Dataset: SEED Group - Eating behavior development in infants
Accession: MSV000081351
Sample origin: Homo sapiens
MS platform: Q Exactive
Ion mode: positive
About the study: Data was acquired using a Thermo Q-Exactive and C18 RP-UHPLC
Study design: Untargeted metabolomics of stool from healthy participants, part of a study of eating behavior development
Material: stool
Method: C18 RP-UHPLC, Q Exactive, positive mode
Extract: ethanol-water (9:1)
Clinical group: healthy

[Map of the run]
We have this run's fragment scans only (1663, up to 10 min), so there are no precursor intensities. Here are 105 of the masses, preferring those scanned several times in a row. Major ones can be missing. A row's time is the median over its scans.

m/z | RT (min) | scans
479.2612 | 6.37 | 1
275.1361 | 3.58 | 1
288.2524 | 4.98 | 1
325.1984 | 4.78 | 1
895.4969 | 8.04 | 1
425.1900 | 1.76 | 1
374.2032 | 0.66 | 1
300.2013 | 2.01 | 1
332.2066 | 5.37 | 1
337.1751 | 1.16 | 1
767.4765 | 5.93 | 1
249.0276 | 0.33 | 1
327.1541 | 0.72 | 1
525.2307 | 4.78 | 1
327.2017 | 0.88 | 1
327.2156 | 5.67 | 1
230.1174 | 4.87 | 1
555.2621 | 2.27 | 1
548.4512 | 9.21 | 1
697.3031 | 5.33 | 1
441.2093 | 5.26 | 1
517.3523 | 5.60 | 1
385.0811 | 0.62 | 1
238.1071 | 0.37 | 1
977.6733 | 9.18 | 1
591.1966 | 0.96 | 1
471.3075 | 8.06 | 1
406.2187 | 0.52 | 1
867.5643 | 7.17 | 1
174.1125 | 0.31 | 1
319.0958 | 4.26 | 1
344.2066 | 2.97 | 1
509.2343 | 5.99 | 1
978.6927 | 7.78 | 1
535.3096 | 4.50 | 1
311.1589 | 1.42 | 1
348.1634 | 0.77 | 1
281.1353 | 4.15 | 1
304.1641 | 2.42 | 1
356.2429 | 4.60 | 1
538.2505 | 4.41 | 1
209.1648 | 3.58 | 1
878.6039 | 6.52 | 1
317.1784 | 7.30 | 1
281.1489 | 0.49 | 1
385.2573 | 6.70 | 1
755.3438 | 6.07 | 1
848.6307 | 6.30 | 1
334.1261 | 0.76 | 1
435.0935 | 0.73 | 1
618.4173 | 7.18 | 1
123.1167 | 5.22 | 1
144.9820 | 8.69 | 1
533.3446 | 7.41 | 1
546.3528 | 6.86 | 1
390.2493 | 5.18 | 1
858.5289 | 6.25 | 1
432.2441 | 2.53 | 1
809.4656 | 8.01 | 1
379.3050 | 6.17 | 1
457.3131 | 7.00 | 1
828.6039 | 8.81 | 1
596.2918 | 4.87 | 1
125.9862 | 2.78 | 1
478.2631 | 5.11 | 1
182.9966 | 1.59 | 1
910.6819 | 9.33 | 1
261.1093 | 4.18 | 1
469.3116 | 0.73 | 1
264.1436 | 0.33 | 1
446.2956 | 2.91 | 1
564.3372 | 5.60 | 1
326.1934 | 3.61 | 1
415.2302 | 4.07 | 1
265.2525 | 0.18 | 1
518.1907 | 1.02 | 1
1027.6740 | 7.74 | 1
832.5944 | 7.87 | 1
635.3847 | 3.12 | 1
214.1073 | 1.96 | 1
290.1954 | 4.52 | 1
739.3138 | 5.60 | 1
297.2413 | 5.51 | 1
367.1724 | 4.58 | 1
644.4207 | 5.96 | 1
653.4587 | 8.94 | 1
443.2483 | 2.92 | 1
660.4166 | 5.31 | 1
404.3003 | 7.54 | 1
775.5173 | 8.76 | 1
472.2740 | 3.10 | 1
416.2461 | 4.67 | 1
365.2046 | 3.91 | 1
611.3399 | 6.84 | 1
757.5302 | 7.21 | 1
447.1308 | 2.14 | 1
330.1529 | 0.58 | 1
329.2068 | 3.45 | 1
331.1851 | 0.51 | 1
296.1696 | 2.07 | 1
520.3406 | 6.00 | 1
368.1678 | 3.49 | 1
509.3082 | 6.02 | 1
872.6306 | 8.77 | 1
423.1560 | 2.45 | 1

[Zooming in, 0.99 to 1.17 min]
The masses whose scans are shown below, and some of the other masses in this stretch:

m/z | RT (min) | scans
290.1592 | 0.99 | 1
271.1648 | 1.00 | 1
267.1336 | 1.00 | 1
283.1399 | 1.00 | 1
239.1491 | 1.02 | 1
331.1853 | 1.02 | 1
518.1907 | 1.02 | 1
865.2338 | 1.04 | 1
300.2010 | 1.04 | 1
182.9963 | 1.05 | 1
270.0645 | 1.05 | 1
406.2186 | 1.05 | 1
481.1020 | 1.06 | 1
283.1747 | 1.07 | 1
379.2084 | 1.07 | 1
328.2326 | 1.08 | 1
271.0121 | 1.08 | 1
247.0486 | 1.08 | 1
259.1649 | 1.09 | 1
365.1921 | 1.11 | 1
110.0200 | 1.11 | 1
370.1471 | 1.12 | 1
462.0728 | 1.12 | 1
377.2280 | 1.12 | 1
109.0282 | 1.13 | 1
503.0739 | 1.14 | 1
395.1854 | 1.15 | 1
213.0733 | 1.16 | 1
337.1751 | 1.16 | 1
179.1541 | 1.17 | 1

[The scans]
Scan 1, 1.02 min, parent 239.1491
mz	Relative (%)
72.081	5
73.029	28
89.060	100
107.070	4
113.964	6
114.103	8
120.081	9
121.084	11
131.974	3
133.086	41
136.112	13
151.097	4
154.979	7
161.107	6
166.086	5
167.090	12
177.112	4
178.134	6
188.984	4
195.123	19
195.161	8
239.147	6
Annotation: [M+H]+ of C10H22O6; a weak lead is pentaethylene glycol, OCCOCCOCCOCCOCCO or something close to it. This scan alone may not settle the call.
Assigned peaks: 239.147 = C10H23O6+ precursor | 195.123 = C8H19O5+ loss of C2H4O | 177.112 = C8H17O4+ loss of C2H6O2 | 151.097 = C6H15O4+ loss of C4H8O2 | 89.060 = C4H9O2+ | 73.029 = C3H5O2+
Chance of each structure for C10H22O6 [M+H]+: pentaethylene glycol, OCCOCCOCCOCCOCCO: 39% | not listed: 61%

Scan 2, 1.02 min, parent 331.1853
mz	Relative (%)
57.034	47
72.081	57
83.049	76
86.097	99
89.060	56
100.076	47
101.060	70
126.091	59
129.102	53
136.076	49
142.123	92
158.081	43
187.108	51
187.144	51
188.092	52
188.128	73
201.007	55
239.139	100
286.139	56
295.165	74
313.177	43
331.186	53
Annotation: Best ion formula, uncertain: C15H27N2O6+.
Assigned peaks: 331.186 = C15H27N2O6+ precursor | 313.177 = C15H25N2O5+ loss of H2O | 295.165 = C15H23N2O4+ loss of 2 H2O | 239.139 = C12H19N2O3+ loss of C3H8O3 | 188.128 = C9H18NO3+ | 188.092 = C8H14NO4+ | 187.144 = C9H19N2O2+ | 187.108 = C8H15N2O3+ | 158.081 = C7H12NO3+ | 142.123 = C8H16NO+ | 136.076 = C8H10NO+ | 129.102 = C6H13N2O+ | 126.091 = C7H12NO+ | 101.060 = C5H9O2+ | 100.076 = C5H10NO+ | 89.060 = C4H9O2+ | 86.097 = C5H12N+ | 83.049 = C5H7O+ | 72.081 = C4H10N+ | 57.034 = C3H5O+

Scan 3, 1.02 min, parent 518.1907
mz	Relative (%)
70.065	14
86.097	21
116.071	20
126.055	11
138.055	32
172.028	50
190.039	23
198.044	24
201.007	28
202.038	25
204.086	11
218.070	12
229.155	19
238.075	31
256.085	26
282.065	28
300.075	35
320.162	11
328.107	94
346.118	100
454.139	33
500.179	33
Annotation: Losses from the precursor: H2O to 500.179. Fragments with one fitting formula: 138.055 C7H8NO2+, 126.055 C6H8NO2+, 116.071 C5H10NO2+, 86.097 C5H12N+, 70.065 C4H8N+. Possible markers: 86.097 (leucine or isoleucine immonium).

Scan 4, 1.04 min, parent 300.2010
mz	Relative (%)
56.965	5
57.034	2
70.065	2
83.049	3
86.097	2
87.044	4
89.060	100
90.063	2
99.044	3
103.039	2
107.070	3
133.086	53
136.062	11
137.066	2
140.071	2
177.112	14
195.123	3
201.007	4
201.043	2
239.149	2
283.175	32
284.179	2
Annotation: [M+NH4]+ of C12H26O7: Hexaethylene glycol, OCCOCCOCCOCCOCCOCCO. Likely class: Organooxygen compounds.
Assigned peaks: 283.175 = C12H27O7+ loss of NH3 | 89.060 = C4H9O2+ (piece *CCOCCO) | 87.044 = C4H7O2+
Chance of each structure for C12H26O7 [M+NH4]+: Hexaethylene glycol, OCCOCCOCCOCCOCCOCCO: 92% | not listed: 8%

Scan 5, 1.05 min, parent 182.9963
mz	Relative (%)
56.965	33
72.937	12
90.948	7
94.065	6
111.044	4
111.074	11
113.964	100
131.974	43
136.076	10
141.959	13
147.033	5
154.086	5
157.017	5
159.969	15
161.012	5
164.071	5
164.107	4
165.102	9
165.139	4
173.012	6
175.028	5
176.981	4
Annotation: Reads as iron adduct ion (FeC4H7N4O+).

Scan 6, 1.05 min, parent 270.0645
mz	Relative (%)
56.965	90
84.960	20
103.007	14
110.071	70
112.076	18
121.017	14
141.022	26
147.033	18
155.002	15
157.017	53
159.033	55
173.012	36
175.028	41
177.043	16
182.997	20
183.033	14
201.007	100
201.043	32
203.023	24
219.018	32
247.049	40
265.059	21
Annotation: Reads as calcium adduct ion (CaC10H16NO5+).

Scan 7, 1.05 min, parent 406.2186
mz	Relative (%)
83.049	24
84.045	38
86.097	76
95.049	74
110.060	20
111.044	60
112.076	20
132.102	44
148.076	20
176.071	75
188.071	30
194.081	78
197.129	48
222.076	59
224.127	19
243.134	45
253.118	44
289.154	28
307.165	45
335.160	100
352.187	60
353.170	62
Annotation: Losses from the precursor: 3 H2O to 352.187. Fragments with one fitting formula: 132.102 C6H14NO2+, 112.076 C6H10NO+, 111.044 C6H7O2+, 110.060 C6H8NO+, 95.049 C6H7O+, 86.097 C5H12N+, 84.045 C4H6NO+, 83.049 C5H7O+. Possible markers: 86.097 (leucine or isoleucine immonium), 84.045 (glutamate or glutamine fragment). Candidate ion formulas, none certain: C17H32N3O8+ 0.10.

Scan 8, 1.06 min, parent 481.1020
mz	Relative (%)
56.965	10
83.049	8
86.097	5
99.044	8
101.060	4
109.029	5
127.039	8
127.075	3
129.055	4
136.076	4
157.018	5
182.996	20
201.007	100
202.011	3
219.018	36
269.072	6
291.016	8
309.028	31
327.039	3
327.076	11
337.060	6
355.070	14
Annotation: Fragments with one fitting formula: 127.039 C6H7O3+, 99.044 C5H7O2+, 83.049 C5H7O+.

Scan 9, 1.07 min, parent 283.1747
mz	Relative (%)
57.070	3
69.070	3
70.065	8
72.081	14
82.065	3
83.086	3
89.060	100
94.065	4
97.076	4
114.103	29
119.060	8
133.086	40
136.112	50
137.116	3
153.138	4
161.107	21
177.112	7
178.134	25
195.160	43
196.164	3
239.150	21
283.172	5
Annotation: Appears at about the same time as scan 4, and together they fit one molecule, C12H26O7, as [M+NH4]+ there and [M+H]+ here. Tentatively Hexaethylene glycol, OCCOCCOCCOCCOCCOCCO (C12H26O7, [M+H]+).

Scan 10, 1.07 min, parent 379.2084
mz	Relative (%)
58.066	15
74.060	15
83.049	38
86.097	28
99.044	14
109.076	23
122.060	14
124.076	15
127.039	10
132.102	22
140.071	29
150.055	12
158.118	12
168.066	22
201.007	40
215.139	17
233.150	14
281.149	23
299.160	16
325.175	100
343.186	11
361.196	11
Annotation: Losses from the precursor: C6H10O4 to 233.150. Fragments with one fitting formula: 168.066 C8H10NO3+, 158.118 C8H16NO2+, 140.071 C7H10NO2+, 132.102 C6H14NO2+, 127.039 C6H7O3+, 124.076 C7H10NO+, 122.060 C7H8NO+, 109.076 C6H9N2+, 99.044 C5H7O2+, 86.097 C5H12N+, 83.049 C5H7O+, 74.060 C3H8NO+, 58.066 C3H8N+. Possible markers: 86.097 (leucine or isoleucine immonium).

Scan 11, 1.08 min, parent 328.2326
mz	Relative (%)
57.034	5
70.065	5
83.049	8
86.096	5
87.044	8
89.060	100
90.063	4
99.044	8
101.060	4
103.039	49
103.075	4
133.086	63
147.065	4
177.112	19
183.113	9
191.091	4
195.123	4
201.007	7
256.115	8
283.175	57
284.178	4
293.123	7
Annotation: Likely formula C14H30O7 ([M+NH4]+, ion C14H34NO7+). Likely class: Organooxygen compounds.
Assigned peaks: 283.175 = C12H27O7+ loss of C2H7N | 177.112 = C8H17O4+ | 103.039 = C4H7O3+ | 101.060 = C5H9O2+ | 99.044 = C5H7O2+ | 89.060 = C4H9O2+ | 87.044 = C4H7O2+ | 83.049 = C5H7O+ | 57.034 = C3H5O+
Chance of each structure for C14H30O7 [M+NH4]+: CCOCCOCCOCCOCCOCCOCCO: 38% | CCC(O)COCCOCCOCCOCCOCCO: 4% | not listed: 58%

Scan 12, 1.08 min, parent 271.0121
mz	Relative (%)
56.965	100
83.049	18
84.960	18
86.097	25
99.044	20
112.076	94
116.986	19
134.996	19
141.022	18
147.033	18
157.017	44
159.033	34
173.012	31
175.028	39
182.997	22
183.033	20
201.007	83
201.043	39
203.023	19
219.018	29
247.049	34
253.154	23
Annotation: Reads as calcium adduct ion (CaC9H11O7+).

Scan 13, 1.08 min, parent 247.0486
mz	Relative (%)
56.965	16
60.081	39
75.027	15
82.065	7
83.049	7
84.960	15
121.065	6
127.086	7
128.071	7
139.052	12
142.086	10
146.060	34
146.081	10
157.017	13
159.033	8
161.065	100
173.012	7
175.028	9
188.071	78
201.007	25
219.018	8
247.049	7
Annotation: Reads as calcium adduct ion (CaC9H14NO3Na+).

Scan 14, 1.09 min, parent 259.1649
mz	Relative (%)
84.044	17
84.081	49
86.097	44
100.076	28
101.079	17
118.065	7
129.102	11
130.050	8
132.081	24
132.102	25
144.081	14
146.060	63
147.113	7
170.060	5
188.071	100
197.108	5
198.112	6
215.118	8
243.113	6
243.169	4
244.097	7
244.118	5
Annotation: Best ion formula, uncertain: C12H23N2O4+. This ion alone may not settle the call.
Assigned peaks: 198.112 = C10H16NO3+ loss of C2H7NO | 147.113 = C6H15N2O2+ | 146.060 = C9H8NO+ | 144.081 = C10H10N+ | 132.102 = C6H14NO2+ | 132.081 = C9H10N+ | 130.050 = C5H8NO3+ | 129.102 = C6H13N2O+ | 118.065 = C8H8N+ | 100.076 = C5H10NO+ | 86.097 = C5H12N+ | 84.081 = C5H10N+ | 84.044 = C4H6NO+

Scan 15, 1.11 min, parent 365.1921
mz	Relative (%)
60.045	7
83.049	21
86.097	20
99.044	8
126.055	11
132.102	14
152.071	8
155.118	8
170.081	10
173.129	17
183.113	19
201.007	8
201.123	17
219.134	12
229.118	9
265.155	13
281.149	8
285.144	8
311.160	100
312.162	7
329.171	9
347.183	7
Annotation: Best ion formula, uncertain: C15H29N2O8+. This scan alone may not settle the call.
Assigned peaks: 329.171 = C15H25N2O6+ loss of 2 H2O | 311.160 = C15H23N2O5+ loss of 3 H2O | 285.144 = C13H21N2O5+ | 281.149 = C14H21N2O4+ | 265.155 = C14H21N2O3+ | 229.118 = C10H17N2O4+ | 219.134 = C9H19N2O4+ | 201.123 = C9H17N2O3+ | 183.113 = C9H15N2O2+ | 173.129 = C8H17N2O2+ | 170.081 = C8H12NO3+ | 155.118 = C8H15N2O+ | 152.071 = C8H10NO2+ | 132.102 = C6H14NO2+ | 126.055 = C6H8NO2+ | 99.044 = C5H7O2+ | 86.097 = C5H12N+ | 83.049 = C5H7O+ | 60.045 = C2H6NO+

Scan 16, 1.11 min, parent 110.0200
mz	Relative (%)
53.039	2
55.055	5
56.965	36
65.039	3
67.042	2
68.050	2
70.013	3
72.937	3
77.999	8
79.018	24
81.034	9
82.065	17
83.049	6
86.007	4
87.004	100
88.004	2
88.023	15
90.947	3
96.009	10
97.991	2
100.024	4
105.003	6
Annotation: Likely inorganic or metal-containing ion. This scan alone may not settle the call.

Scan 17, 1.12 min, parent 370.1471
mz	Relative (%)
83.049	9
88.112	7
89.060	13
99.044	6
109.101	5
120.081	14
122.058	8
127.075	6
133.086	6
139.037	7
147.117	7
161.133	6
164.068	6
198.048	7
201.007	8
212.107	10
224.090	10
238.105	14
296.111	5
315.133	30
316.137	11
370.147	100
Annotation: Losses from the precursor: C5H8O4 to 238.105, C6H10O4 to 224.090. Fragments with one fitting formula: 161.133 C12H17+, 147.117 C11H15+, 127.075 C7H11O2+, 120.081 C8H10N+, 109.101 C8H13+, 99.044 C5H7O2+, 89.060 C4H9O2+, 88.112 C5H14N+, 83.049 C5H7O+. Possible markers: 120.081 (phenylalanine immonium), 89.060 (polyethylene glycol unit).

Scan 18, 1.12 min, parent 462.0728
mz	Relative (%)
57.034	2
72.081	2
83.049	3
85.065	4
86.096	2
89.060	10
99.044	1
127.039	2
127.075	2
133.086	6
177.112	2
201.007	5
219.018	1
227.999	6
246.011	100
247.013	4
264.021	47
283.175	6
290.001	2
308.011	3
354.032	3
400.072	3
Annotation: Fragments with one fitting formula: 89.060 C4H9O2+. Candidate ion formulas, none certain: C14H24NO12S2+ 0.32.

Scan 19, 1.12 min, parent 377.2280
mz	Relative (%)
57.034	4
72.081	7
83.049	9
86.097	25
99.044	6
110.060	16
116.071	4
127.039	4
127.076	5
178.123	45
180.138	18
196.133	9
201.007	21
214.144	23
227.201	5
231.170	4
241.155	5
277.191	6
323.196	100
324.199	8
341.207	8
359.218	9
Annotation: Likely formula C17H32N2O7 ([M+H]+, ion C17H33N2O7+).
Assigned peaks: 359.218 = C17H31N2O6+ loss of H2O | 341.207 = C17H29N2O5+ loss of 2 H2O | 323.196 = C17H27N2O4+ loss of 3 H2O | 277.191 = C16H25N2O2+ | 241.155 = C12H21N2O3+ | 231.170 = C11H23N2O3+ | 227.201 = C14H27O2+ | 214.144 = C11H20NO3+ | 196.133 = C11H18NO2+ | 180.138 = C11H18NO+ | 178.123 = C11H16NO+ | 127.076 = C7H11O2+ | 127.039 = C6H7O3+ | 116.071 = C5H10NO2+ | 110.060 = C6H8NO+ | 99.044 = C5H7O2+ | 86.097 = C5H12N+ | 83.049 = C5H7O+ | 72.081 = C4H10N+ | 57.034 = C3H5O+

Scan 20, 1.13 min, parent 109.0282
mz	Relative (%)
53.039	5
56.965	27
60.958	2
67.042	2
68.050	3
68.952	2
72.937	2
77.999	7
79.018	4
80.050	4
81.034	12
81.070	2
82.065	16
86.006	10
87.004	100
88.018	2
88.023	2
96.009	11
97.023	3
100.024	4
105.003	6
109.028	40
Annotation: Best ion formula, uncertain: C6H5O2+. May be an in-source fragment.

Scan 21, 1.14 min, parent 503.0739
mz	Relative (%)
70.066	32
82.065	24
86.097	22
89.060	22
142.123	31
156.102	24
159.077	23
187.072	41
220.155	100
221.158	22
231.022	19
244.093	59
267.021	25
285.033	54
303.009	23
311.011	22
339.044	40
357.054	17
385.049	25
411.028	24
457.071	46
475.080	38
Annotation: Losses from the precursor: CO to 475.080, CH2O2 to 457.071. Fragments with one fitting formula: 156.102 C8H14NO2+, 142.123 C8H16NO+, 89.060 C4H9O2+, 86.097 C5H12N+, 82.065 C5H8N+, 70.066 C4H8N+. Possible markers: 89.060 (polyethylene glycol unit), 86.097 (leucine or isoleucine immonium), 70.066 (proline immonium).

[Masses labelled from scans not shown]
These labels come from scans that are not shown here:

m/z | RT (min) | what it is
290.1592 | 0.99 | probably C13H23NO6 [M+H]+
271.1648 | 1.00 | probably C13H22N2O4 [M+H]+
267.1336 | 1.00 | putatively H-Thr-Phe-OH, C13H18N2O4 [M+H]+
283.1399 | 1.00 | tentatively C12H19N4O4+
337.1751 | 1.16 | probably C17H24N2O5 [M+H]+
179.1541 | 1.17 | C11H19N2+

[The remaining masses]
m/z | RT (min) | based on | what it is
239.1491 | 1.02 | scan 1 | tentatively pentaethylene glycol or an isomer, C10H22O6 [M+H]+, usually a lab contaminant
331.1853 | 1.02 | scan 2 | tentatively C15H27N2O6+
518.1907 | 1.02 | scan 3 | unknown
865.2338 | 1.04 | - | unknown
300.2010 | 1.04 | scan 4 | Hexaethylene glycol, C12H26O7 [M+NH4]+, usually a lab contaminant
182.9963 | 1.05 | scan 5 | probably an iron adduct ion
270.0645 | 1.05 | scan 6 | probably a calcium adduct ion
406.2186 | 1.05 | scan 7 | unknown
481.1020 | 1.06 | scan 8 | unknown
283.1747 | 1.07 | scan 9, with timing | probably [M+H]+ of the molecule that gives 300.2010 (Hexaethylene glycol), usually a lab contaminant
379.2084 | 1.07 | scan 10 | unknown
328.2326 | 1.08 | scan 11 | probably C14H30O7 [M+NH4]+
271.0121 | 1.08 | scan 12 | probably a calcium adduct ion
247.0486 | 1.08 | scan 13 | probably a calcium adduct ion
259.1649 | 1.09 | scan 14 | tentatively C12H23N2O4+
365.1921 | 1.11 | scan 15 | tentatively C15H29N2O8+
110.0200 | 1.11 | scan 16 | probably an inorganic or metal-containing ion
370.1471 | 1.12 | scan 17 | unknown
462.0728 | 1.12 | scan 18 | unknown
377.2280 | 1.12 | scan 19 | probably C17H32N2O7 [M+H]+
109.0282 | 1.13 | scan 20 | tentatively C6H5O2+
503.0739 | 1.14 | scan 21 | unknown
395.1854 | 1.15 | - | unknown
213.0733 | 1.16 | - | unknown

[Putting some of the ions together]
- At 1.04 min, 2 masses probably come from one molecule, Hexaethylene glycol (C12H26O7), usually a lab contaminant: 300.2010 [M+NH4]+ and 283.1747 [M+H]+.